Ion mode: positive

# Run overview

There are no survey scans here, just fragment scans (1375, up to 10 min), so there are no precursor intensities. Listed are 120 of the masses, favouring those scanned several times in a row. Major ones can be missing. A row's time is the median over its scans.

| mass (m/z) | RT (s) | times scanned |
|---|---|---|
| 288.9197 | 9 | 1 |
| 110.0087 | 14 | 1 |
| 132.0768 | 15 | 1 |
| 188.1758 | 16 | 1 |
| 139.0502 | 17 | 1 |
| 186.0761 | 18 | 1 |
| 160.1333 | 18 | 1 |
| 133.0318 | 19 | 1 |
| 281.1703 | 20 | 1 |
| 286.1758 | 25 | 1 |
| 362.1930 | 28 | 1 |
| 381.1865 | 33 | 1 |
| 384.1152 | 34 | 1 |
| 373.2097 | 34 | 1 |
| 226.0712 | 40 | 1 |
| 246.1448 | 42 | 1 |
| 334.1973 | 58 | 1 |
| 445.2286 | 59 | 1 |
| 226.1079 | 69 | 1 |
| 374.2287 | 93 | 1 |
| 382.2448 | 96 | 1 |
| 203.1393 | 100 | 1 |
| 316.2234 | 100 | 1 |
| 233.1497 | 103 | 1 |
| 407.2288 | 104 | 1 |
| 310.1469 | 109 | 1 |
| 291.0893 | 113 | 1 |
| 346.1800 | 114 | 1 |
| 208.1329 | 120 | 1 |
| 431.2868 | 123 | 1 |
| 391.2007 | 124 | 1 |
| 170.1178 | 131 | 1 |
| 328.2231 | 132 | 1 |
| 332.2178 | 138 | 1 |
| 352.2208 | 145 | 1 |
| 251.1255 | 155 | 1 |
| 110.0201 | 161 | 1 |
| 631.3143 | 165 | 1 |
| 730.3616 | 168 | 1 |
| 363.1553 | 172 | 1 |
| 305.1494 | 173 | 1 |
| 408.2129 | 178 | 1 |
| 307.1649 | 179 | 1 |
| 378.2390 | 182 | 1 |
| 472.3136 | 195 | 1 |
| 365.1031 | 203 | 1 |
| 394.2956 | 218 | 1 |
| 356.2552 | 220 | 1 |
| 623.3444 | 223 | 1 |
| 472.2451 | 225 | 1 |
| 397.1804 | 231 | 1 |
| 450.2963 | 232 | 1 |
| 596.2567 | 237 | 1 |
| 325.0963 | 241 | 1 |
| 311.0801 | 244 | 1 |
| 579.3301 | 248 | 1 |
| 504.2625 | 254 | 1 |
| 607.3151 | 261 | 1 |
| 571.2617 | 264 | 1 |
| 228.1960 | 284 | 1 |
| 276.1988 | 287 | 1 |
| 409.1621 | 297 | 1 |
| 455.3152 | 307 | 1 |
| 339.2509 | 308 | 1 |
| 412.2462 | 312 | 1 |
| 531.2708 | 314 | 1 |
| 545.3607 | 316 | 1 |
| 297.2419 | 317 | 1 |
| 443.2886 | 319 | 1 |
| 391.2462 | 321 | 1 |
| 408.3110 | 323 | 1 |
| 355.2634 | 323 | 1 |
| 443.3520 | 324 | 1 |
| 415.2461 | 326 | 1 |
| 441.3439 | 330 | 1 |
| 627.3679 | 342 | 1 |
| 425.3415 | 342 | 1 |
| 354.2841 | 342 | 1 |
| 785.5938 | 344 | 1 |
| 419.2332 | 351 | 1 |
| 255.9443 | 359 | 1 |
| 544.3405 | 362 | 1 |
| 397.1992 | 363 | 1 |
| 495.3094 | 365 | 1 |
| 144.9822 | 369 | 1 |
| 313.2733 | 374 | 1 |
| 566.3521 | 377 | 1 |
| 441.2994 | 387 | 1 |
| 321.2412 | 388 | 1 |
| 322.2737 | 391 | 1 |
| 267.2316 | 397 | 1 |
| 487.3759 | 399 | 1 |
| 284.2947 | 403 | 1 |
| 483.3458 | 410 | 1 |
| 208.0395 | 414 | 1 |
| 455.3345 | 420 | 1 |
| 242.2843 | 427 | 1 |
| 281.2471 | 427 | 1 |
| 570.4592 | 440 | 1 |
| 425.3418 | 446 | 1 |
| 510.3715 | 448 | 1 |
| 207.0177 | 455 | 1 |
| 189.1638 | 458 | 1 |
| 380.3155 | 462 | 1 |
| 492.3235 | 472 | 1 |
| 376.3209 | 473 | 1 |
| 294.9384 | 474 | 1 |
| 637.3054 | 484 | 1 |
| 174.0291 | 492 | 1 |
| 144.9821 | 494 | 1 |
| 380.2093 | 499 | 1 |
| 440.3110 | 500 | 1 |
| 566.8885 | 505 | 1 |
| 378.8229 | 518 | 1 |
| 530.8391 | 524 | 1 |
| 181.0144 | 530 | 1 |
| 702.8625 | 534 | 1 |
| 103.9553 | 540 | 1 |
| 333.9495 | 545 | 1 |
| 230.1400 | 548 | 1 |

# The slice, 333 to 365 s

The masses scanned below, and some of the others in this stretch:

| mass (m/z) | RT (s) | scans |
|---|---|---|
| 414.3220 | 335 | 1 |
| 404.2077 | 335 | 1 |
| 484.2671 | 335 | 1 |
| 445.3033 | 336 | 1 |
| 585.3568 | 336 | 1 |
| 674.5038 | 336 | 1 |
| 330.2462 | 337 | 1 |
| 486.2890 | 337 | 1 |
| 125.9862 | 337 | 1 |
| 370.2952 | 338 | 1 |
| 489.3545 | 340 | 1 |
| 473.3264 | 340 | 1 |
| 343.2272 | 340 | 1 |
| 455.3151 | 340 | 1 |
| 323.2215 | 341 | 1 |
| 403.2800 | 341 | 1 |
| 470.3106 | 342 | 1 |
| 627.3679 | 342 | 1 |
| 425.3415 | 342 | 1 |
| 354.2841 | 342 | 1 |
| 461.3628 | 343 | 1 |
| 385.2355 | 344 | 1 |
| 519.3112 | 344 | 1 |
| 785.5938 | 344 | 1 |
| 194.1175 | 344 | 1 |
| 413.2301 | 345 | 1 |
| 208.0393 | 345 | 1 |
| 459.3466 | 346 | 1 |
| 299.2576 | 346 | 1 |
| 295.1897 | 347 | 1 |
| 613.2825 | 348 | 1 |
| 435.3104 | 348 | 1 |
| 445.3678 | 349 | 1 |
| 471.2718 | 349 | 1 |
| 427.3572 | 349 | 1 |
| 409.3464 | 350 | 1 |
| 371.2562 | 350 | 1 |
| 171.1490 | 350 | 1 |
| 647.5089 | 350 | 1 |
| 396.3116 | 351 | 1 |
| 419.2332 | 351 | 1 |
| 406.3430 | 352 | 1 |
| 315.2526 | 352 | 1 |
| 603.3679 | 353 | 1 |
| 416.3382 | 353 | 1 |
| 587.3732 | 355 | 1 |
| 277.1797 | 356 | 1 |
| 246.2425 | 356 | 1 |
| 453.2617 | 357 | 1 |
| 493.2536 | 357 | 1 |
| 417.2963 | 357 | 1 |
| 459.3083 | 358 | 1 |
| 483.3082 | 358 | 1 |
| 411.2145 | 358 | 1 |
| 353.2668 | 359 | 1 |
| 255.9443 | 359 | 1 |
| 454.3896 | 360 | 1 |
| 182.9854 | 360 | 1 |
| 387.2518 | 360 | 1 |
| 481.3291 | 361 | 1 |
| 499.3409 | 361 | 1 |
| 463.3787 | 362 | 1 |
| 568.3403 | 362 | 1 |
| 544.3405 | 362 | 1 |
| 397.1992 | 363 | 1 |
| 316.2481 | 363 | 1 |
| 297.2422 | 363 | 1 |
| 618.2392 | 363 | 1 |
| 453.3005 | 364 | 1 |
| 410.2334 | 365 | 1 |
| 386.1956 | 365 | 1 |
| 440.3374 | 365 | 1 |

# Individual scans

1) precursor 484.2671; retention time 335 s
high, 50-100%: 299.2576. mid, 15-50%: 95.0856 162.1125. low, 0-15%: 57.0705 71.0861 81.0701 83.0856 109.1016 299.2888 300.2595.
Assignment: Tentatively the lipid LPS 15:0 (C21H42NO9P, [M+H]+).
Fragment ions: 57.0705 C4H9+; 71.0861 C5H11+; 81.0701 C6H9+; 83.0856 C6H11+; 95.0856 C7H11+; 109.1016 C8H13+; 162.1125 C7H16NO3+; 299.2576 C18H35O3+ (C3H8NO6P lost)

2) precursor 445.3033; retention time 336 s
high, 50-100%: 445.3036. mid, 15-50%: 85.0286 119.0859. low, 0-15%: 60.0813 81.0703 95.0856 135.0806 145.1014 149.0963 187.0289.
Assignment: Ion formula probably C24H42N2NaO4+. Another ion of the same compound would help confirm this.
Fragment ions: 60.0813 C3H10N+; 81.0703 C6H9+; 85.0286 C4H5O2+; 95.0856 C7H11+; 119.0859 C9H11+; 135.0806 C9H11O+; 145.1014 C11H13+; 149.0963 C10H13O+; 445.3036 C24H42N2NaO4+ (precursor)

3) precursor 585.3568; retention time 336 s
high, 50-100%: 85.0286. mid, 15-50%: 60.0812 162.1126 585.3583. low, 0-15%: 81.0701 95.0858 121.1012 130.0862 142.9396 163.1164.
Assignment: Ranked ion formulas (unconfirmed): C30H53N2O7S+, score 0.70. If C30H53N2O7S+: assigned product ions: 162.1126 C7H16NO3+, 130.0862 C6H12NO2+, 121.1012 C9H13+, 95.0858 C7H11+, 85.0286 C4H5O2+, 81.0701 C6H9+, 60.0812 C3H10N+.

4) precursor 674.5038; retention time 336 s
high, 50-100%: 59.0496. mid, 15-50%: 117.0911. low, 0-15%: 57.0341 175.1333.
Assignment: [M+NH4]+ of C33H68O12, probably PPG (11), CC(O)COC(C)COC(C)COC(C)COC(C)COC(C)COC(C)COC(C)COC(C)COC(C)COC(C)CO. Class: Organooxygen compounds.
Fragment ions: 57.0341 C3H5O+; 59.0496 C3H7O+; 117.0911 C6H13O2+; 175.1333 C9H19O3+
Ranked candidates for C33H68O12 [M+NH4]+: PPG (11), CC(O)COC(C)COC(C)COC(C)COC(C)COC(C)COC(C)COC(C)COC(C)COC(C)COC(C)CO 0.82; other 0.18

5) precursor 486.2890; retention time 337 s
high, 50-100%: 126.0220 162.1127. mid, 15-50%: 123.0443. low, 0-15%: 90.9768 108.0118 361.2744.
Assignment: C25H44NO6S+; most likely C25H43NO6S as [M+H]+. No structure assigned.
Fragment ions: 108.0118 C2H6NO2S+; 123.0443 C7H7O2+; 126.0220 C2H8NO3S+; 162.1127 C7H16NO3+; 361.2744 C23H37O3+ (C2H7NO3S lost)
Ranked candidates for C25H43NO6S [M+H]+: O=C(CCCCCCCCCCCCCCCCc1ccc(O)c(O)c1)NCCS(=O)(=O)O (in silico) 0.08; O=C(CCCCCCCCCCCCCCCCc1cc(O)cc(O)c1)NCCS(=O)(=O)O (in silico) 0.04; other 0.88

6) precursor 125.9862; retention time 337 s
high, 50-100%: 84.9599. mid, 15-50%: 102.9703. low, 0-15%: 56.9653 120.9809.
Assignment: Reads as calcium adduct ion (CaC3H4NO2+).

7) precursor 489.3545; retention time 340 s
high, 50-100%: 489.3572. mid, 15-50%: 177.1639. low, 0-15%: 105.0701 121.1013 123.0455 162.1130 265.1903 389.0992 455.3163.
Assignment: Ranked ion formulas (unconfirmed): C25H49N2O7+, score 0.14. Small ions: 162.1130 C7H16NO3+, 121.1013 C9H13+, 105.0701 C8H9+.

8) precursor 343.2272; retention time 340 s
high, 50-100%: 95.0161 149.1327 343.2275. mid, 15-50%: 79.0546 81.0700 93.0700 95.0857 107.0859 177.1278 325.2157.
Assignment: The ion is C22H31O3+.
Fragment ions: 79.0546 C6H7+; 81.0700 C6H9+; 93.0700 C7H9+; 95.0857 C7H11+; 107.0859 C8H11+; 149.1327 C11H17+ (C11H14O3 lost); 177.1278 C12H17O+ (C10H14O2 lost); 325.2157 C22H29O2+ (H2O lost); 343.2275 C22H31O3+ (precursor)

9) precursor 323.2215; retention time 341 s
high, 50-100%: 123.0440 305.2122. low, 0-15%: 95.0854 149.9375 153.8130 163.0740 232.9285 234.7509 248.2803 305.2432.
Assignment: C19H31O4+; most likely C19H30O4 as [M+H]+. No structure assigned.
Fragment ions: 95.0854 C7H11+; 123.0440 C7H7O2+; 305.2122 C19H29O3+ (H2O lost)
Ranked candidates for C19H30O4 [M+H]+: O=C(O)CCCCCCCCCCCCc1cc(O)cc(O)c1 (in silico) 0.17; other 0.83

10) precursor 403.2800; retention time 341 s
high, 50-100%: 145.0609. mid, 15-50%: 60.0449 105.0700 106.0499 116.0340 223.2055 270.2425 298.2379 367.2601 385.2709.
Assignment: C20H39N2O6+; most likely C20H38N2O6 as [M+H]+. No structure assigned.
Fragment ions: 60.0449 C2H6NO+; 105.0700 C8H9+; 106.0499 C3H8NO3+; 116.0340 C4H6NO3+; 145.0609 C5H9N2O3+; 223.2055 C15H27O+ (C5H12N2O5 lost); 270.2425 C16H32NO2+ (C4H7NO4 lost); 298.2379 C17H32NO3+ (C3H7NO3 lost); 367.2601 C20H35N2O4+ (2 H2O lost); 385.2709 C20H37N2O5+ (H2O lost)
Ranked candidates for C20H38N2O6 [M+H]+: CC(C)CCCCCCCCCC(O)CC(=O)NCC(=O)NC(CO)C(=O)O (in silico) 0.12; CCCCCCCCCCCCC(O)CC(=O)NCC(=O)NC(CO)C(=O)O (in silico) 0.06; other 0.82

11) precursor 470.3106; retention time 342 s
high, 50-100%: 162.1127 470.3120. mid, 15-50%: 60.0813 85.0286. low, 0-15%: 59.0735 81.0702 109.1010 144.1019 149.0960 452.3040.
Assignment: Ion formula probably C25H44NO7+.
Fragment ions: 60.0813 C3H10N+; 81.0702 C6H9+; 85.0286 C4H5O2+; 109.1010 C8H13+; 144.1019 C7H14NO2+; 149.0960 C10H13O+; 162.1127 C7H16NO3+; 470.3120 C25H44NO7+ (precursor)

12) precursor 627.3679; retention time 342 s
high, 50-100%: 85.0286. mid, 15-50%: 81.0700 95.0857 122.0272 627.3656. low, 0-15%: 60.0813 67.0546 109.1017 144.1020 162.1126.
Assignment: Small ions: 162.1126 C7H16NO3+, 144.1020 C7H14NO2+, 109.1017 C8H13+, 95.0857 C7H11+, 85.0286 C4H5O2+, 81.0700 C6H9+, 67.0546 C5H7+, 60.0813 C3H10N+. Possible markers: 85.0286 (the acylcarnitine marker).

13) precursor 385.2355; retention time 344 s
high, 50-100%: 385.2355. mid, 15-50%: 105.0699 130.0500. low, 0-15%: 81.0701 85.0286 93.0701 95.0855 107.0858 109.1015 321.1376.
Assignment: The ion is C22H34NaO4+. Another ion of the same compound would help confirm this.
Fragment ions: 81.0701 C6H9+; 85.0286 C4H5O2+; 93.0701 C7H9+; 95.0855 C7H11+; 105.0699 C8H9+; 107.0858 C8H11+; 109.1015 C8H13+; 385.2355 C22H34NaO4+ (precursor)

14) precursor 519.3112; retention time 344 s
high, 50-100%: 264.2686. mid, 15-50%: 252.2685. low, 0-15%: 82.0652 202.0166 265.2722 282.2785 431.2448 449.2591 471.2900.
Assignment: Ion formula probably C25H47N2O7S+.
Fragment ions: 82.0652 C5H8N+; 202.0166 C7H8NO4S+; 252.2685 C17H34N+; 264.2686 C18H34N+; 282.2785 C18H36NO+; 431.2448 C22H39O6S+ (C3H8N2O lost); 449.2591 C22H41O7S+ (C3H6N2 lost); 471.2900 C24H43N2O5S+ (CH4O2 lost)

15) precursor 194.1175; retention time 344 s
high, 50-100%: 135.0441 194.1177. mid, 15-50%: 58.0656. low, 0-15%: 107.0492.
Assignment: Tentatively (4-carboxyphenyl)methyl-trimethylazanium, C[N+](C)(C)Cc1ccc(C(=O)O)cc1 (C11H16NO2, [M]+).
Fragment ions: 58.0656 C3H8N+ (C8H8O2 lost); 107.0492 C7H7O+ (C4H9NO lost); 135.0441 C8H7O2+ (C3H9N lost); 194.1177 C11H16NO2+ (precursor)
Ranked candidates for C11H16NO2 [M]+: (4-carboxyphenyl)methyl-trimethylazanium, C[N+](C)(C)Cc1ccc(C(=O)O)cc1 0.58; (3-carboxyphenyl)methyl-trimethylazanium, C[N+](C)(C)Cc1cccc(C(=O)O)c1 0.06; other 0.36

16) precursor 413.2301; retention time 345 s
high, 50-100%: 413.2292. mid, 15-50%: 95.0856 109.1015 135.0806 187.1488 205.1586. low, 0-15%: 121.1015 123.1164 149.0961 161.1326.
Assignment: Ion formula probably C23H34NaO5+. Another ion of the same compound would help confirm this.
Fragment ions: 95.0856 C7H11+; 109.1015 C8H13+; 121.1015 C9H13+; 123.1164 C9H15+; 135.0806 C9H11O+; 149.0961 C10H13O+; 161.1326 C12H17+; 187.1488 C14H19+; 205.1586 C14H21O+; 413.2292 C23H34NaO5+ (precursor)

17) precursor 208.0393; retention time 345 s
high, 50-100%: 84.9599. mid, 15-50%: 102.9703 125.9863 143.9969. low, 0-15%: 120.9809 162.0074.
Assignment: Reads as calcium adduct ion (CaC7H10N3O2+).

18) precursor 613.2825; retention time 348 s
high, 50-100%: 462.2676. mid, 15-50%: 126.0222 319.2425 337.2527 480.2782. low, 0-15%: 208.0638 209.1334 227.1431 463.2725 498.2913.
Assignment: The ion is C26H49N2O10S2+.
Fragment ions: 126.0222 C2H8NO3S+; 208.0638 C7H14NO4S+; 209.1334 C16H17+; 227.1431 C16H19O+; 498.2913 C23H48NO6S2+ (C3HNO4 lost)

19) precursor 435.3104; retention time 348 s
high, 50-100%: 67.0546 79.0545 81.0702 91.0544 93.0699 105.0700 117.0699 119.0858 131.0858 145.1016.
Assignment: Ion formula probably C26H43O5+.
Fragment ions: 67.0546 C5H7+; 79.0545 C6H7+; 81.0702 C6H9+; 91.0544 C7H7+; 93.0699 C7H9+; 105.0700 C8H9+; 117.0699 C9H9+; 119.0858 C9H11+; 131.0858 C10H11+; 145.1016 C11H13+

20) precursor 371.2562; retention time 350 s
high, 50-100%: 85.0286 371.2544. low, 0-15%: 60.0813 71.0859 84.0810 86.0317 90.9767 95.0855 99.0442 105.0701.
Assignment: Ion formula probably C22H36NaO3+.
Fragment ions: 71.0859 C5H11+; 85.0286 C4H5O2+; 95.0855 C7H11+; 99.0442 C5H7O2+; 105.0701 C8H9+; 371.2544 C22H36NaO3+ (precursor)

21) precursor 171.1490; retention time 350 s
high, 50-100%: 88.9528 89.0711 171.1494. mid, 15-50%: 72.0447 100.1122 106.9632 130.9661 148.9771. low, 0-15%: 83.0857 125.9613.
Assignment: C9H19N2O+; most likely C9H18N2O as [M+H]+. No structure assigned.

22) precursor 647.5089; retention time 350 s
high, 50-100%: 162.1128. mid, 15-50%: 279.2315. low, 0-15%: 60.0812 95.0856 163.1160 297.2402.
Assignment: Ion formula probably C36H71O9+. Another ion of the same compound would help confirm this. Much of the strong signal is not assigned to this ion.

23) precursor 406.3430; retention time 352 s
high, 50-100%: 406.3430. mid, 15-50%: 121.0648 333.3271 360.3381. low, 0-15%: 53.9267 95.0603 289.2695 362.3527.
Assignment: C24H44N3O2+; most likely C24H43N3O2 as [M+H]+. No structure assigned.
Fragment ions: 95.0603 C5H7N2+; 121.0648 C8H9O+; 333.3271 C22H41N2+ (C2H3NO2 lost); 360.3381 C23H42N3+ (CH2O2 lost); 362.3527 C23H44N3+ (CO2 lost); 406.3430 C24H44N3O2+ (precursor)

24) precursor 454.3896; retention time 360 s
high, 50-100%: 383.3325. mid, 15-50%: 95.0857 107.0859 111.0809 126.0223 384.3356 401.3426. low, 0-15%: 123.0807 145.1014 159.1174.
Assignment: [M+NH4]+ of C27H48O4; probably 5beta-cholestane-3alpha,7alpha,12alpha,26-tetrol, CC(CO)CCCC(C)C1CCC2C3C(O)CC4CC(O)CCC4(C)C3CC(O)C12C or a near isomer. Class: Steroids and steroid derivatives.
Fragment ions: 95.0857 C7H11+; 107.0859 C8H11+; 111.0809 C7H11O+; 123.0807 C8H11O+; 145.1014 C11H13+; 159.1174 C12H15+; 383.3325 C27H43O+; 401.3426 C27H45O2+ (2 H2O + NH3 lost)
Ranked candidates for C27H48O4 [M+NH4]+: 5beta-cholestane-3alpha,7alpha,12alpha,26-tetrol, CC(CO)CCCC(C)C1CCC2C3C(O)CC4CC(O)CCC4(C)C3CC(O)C12C 0.41; 5beta-Cholestane-3alpha,7alpha,12alpha,23-tetrol, CC(C)CC(O)CC(C)C1CCC2C3C(O)CC4CC(O)CCC4(C)C3CC(O)C12C 0.05; Cholestane-3,7,12,25-tetrol, CC(CCCC(C)(C)O)C1CCC2C3C(O)CC4CC(O)CCC4(C)C3CC(O)C12C 0.04; 5alpha-Cholestane-3alpha,7alpha,16alpha,26-tetrol, CC(CO)CCCC(C)C1C(O)CC2C3C(O)CC4CC(O)CCC4(C)C3CCC21C 0.04; 5beta-cholestane-3alpha,7alpha,12alpha,24-tetrol, CC(C)C(O)CCC(C)C1CCC2C3C(O)CC4CC(O)CCC4(C)C3CC(O)C12C 0.03; other 0.43

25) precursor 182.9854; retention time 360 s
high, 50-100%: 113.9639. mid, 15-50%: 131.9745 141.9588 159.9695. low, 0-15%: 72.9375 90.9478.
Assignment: Likely inorganic or metal-containing ion.

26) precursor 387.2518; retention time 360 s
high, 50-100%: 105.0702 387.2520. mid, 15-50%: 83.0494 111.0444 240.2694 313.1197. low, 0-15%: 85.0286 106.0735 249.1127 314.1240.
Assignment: Ion formula probably C22H36NaO4+. This scan alone may not settle the call.
Fragment ions: 83.0494 C5H7O+; 85.0286 C4H5O2+; 105.0702 C8H9+; 111.0444 C6H7O2+; 387.2520 C22H36NaO4+ (precursor)
Ranked candidates for C22H36O4 [M+Na]+: CC=C(C)CC(C)C(O)C(C)C(=O)C(C)C=C(C)C=CCC(C)C(=O)O 0.11; other 0.89

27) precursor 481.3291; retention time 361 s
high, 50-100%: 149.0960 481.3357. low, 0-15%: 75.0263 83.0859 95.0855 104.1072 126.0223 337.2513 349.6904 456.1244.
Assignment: Small ions: 104.1072 C5H14NO+, 95.0855 C7H11+, 83.0859 C6H11+.

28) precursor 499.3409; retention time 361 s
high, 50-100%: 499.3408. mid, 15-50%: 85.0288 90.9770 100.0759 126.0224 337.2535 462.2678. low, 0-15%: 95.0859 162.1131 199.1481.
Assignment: Small ions: 162.1131 C7H16NO3+, 100.0759 C5H10NO+, 95.0859 C7H11+, 85.0288 C4H5O2+.

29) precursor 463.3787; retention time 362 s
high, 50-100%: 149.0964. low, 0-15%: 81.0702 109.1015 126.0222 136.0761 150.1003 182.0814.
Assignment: Ranked ion formulas (unconfirmed): C29H51O4+, score 0.58. If right, neutral C29H50O4, [M+H]+. If C29H51O4+: assigned ions: 149.0964 C10H13O+, 109.1015 C8H13+, 81.0702 C6H9+.

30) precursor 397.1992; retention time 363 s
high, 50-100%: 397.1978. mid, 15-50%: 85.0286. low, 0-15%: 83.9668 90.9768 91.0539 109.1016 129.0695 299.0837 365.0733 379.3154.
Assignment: Ion formula probably C22H30NaO5+.
Fragment ions: 85.0286 C4H5O2+; 91.0539 C7H7+; 109.1016 C8H13+; 129.0695 C10H9+; 397.1978 C22H30NaO5+ (precursor)

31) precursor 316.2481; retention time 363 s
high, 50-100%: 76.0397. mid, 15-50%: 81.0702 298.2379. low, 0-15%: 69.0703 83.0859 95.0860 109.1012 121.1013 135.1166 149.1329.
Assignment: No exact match. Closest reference: 3-hydroxyundecanoyl glycine, CCCCCCCCC(O)CC(=O)NCC(=O)O ([M+H]+ 260.1856), shifted by +56.0626 (+C4H8). (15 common, 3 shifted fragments) So [M+H]+ of C17H33NO4. Likely change: C4H8 more (longer chain). The link is tentative.
Fragment ions: 69.0703 C5H9+; 76.0397 C2H6NO2+; 81.0702 C6H9+; 83.0859 C6H11+; 95.0860 C7H11+; 109.1012 C8H13+; 121.1013 C9H13+; 135.1166 C10H15+; 149.1329 C11H17+; 298.2379 C17H32NO3+ (H2O lost)

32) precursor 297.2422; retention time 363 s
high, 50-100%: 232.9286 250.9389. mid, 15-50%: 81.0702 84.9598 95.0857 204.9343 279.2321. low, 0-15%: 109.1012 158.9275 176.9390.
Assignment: The ion is C18H33O3+. Much of the strong signal is not assigned to this ion.

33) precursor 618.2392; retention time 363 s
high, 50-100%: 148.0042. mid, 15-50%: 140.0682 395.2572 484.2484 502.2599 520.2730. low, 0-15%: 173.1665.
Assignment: [M+Na]+ of C26H45NO10S2; a weak lead is 3-Sulfocholyltaurine, CC(CCC(=O)NCCS(=O)(=O)O)C1CCC2C3C(O)CC4CC(OS(=O)(=O)O)CCC4(C)C3CC(O)C12C or something close to it.
Fragment ions: 140.0682 C5H11NNaO2+; 148.0042 C2H7NNaO3S+; 520.2730 C26H43NNaO6S+ (H2O4S lost)
Ranked candidates for C26H45NO10S2 [M+Na]+: 3-Sulfocholyltaurine, CC(CCC(=O)NCCS(=O)(=O)O)C1CCC2C3C(O)CC4CC(OS(=O)(=O)O)CCC4(C)C3CC(O)C12C 0.14; CC(CCC(=O)NCCS(=O)(=O)O)C1CCC2C3C(OS(=O)(=O)O)CC4CC(O)CCC4(C)C3CC(O)C12C 0.09; CC(CCC(=O)NCCS(=O)(=O)O)C1CCC2C3C(OS(=O)(=O)O)C(O)C4CC(O)CCC4(C)C3CCC12C 0.07; other 0.70

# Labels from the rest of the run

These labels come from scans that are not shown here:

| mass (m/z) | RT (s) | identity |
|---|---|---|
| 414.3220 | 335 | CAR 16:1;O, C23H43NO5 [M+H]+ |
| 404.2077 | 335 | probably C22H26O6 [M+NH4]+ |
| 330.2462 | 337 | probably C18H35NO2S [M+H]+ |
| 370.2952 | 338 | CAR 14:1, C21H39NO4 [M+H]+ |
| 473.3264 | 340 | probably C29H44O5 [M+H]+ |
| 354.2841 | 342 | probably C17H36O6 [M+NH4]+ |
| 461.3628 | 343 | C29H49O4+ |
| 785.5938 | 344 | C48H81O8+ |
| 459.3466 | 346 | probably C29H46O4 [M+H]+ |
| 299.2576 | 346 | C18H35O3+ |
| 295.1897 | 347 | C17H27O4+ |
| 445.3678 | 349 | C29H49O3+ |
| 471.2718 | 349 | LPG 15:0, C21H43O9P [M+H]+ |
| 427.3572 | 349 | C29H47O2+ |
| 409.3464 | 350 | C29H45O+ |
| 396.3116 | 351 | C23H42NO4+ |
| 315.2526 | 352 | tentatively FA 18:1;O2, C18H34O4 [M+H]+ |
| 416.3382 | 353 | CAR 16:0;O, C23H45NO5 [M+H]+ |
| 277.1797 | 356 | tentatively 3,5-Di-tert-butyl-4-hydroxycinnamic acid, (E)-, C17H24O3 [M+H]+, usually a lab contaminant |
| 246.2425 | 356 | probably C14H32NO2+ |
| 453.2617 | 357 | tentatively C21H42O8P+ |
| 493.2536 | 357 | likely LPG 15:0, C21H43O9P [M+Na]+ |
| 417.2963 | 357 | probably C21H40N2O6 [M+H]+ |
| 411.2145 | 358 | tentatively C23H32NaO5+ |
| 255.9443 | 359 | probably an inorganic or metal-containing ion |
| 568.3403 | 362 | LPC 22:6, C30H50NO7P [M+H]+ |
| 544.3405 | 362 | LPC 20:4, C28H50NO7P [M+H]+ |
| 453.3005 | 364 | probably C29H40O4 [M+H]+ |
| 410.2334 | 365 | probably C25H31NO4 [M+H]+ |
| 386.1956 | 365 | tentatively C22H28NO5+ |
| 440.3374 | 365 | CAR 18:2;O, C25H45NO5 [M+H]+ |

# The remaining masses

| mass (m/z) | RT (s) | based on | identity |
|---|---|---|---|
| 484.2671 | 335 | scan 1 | tentatively LPS 15:0, C21H42NO9P [M+H]+ |
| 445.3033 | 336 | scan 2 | tentatively C24H42N2NaO4+ |
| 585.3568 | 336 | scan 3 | unknown |
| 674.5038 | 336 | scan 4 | likely PPG (11), C33H68O12 [M+NH4]+, usually a lab contaminant |
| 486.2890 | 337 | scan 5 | probably C25H43NO6S [M+H]+ |
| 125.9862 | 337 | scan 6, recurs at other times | probably a calcium adduct ion (perhaps background, or a peak's tail) |
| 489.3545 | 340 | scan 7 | unknown |
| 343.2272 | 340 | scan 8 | C22H31O3+ |
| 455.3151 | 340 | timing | probably [M+H-H2O]+ of the molecule that gives 473.3264 (C29H44O5) |
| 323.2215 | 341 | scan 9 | probably C19H30O4 [M+H]+ |
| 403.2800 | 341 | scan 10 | probably C20H38N2O6 [M+H]+ |
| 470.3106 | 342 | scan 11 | tentatively C25H44NO7+ |
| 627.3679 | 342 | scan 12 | unknown |
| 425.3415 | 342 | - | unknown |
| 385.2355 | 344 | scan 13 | probably C22H34NaO4+ |
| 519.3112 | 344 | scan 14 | tentatively C25H47N2O7S+ |
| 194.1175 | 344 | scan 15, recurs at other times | tentatively (4-carboxyphenyl)methyl-trimethylazanium, C11H16NO2 [M]+, usually a lab contaminant (perhaps background, or a peak's tail) |
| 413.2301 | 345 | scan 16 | tentatively C23H34NaO5+ |
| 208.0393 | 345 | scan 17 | probably a calcium adduct ion |
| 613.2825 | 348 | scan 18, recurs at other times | C26H49N2O10S2+ (perhaps background, or a peak's tail) |
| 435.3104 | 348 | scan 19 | tentatively C26H43O5+ |
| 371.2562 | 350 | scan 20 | tentatively C22H36NaO3+ |
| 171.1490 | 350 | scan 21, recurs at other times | probably C9H18N2O [M+H]+ (perhaps background, or a peak's tail) |
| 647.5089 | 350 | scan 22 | tentatively C36H71O9+ (the spectrum may be mixed) |
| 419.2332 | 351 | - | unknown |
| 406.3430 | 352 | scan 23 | probably C24H43N3O2 [M+H]+ |
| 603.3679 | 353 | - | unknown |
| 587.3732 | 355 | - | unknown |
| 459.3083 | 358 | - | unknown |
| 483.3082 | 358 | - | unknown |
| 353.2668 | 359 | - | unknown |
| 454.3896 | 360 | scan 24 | likely 5beta-cholestane-3alpha,7alpha,12alpha,26-tetrol or an isomer, C27H48O4 [M+NH4]+ |
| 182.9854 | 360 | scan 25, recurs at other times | probably an inorganic or metal-containing ion (perhaps background, or a peak's tail) |
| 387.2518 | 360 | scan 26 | tentatively C22H36NaO4+ |
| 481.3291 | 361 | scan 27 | unknown |
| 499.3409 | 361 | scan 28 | unknown |
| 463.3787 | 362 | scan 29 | unknown |
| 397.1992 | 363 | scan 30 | tentatively C22H30NaO5+ |
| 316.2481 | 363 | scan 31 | probably C17H33NO4 [M+H]+ |
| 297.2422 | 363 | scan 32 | probably C18H33O3+ (the spectrum may be mixed) |
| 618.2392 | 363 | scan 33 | tentatively 3-Sulfocholyltaurine or an isomer, C26H45NO10S2 [M+Na]+ |

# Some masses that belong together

- At 340 s, 2 masses probably come from one molecule, C29H44O5: 473.3264 [M+H]+ and 455.3151 [M+H-H2O]+.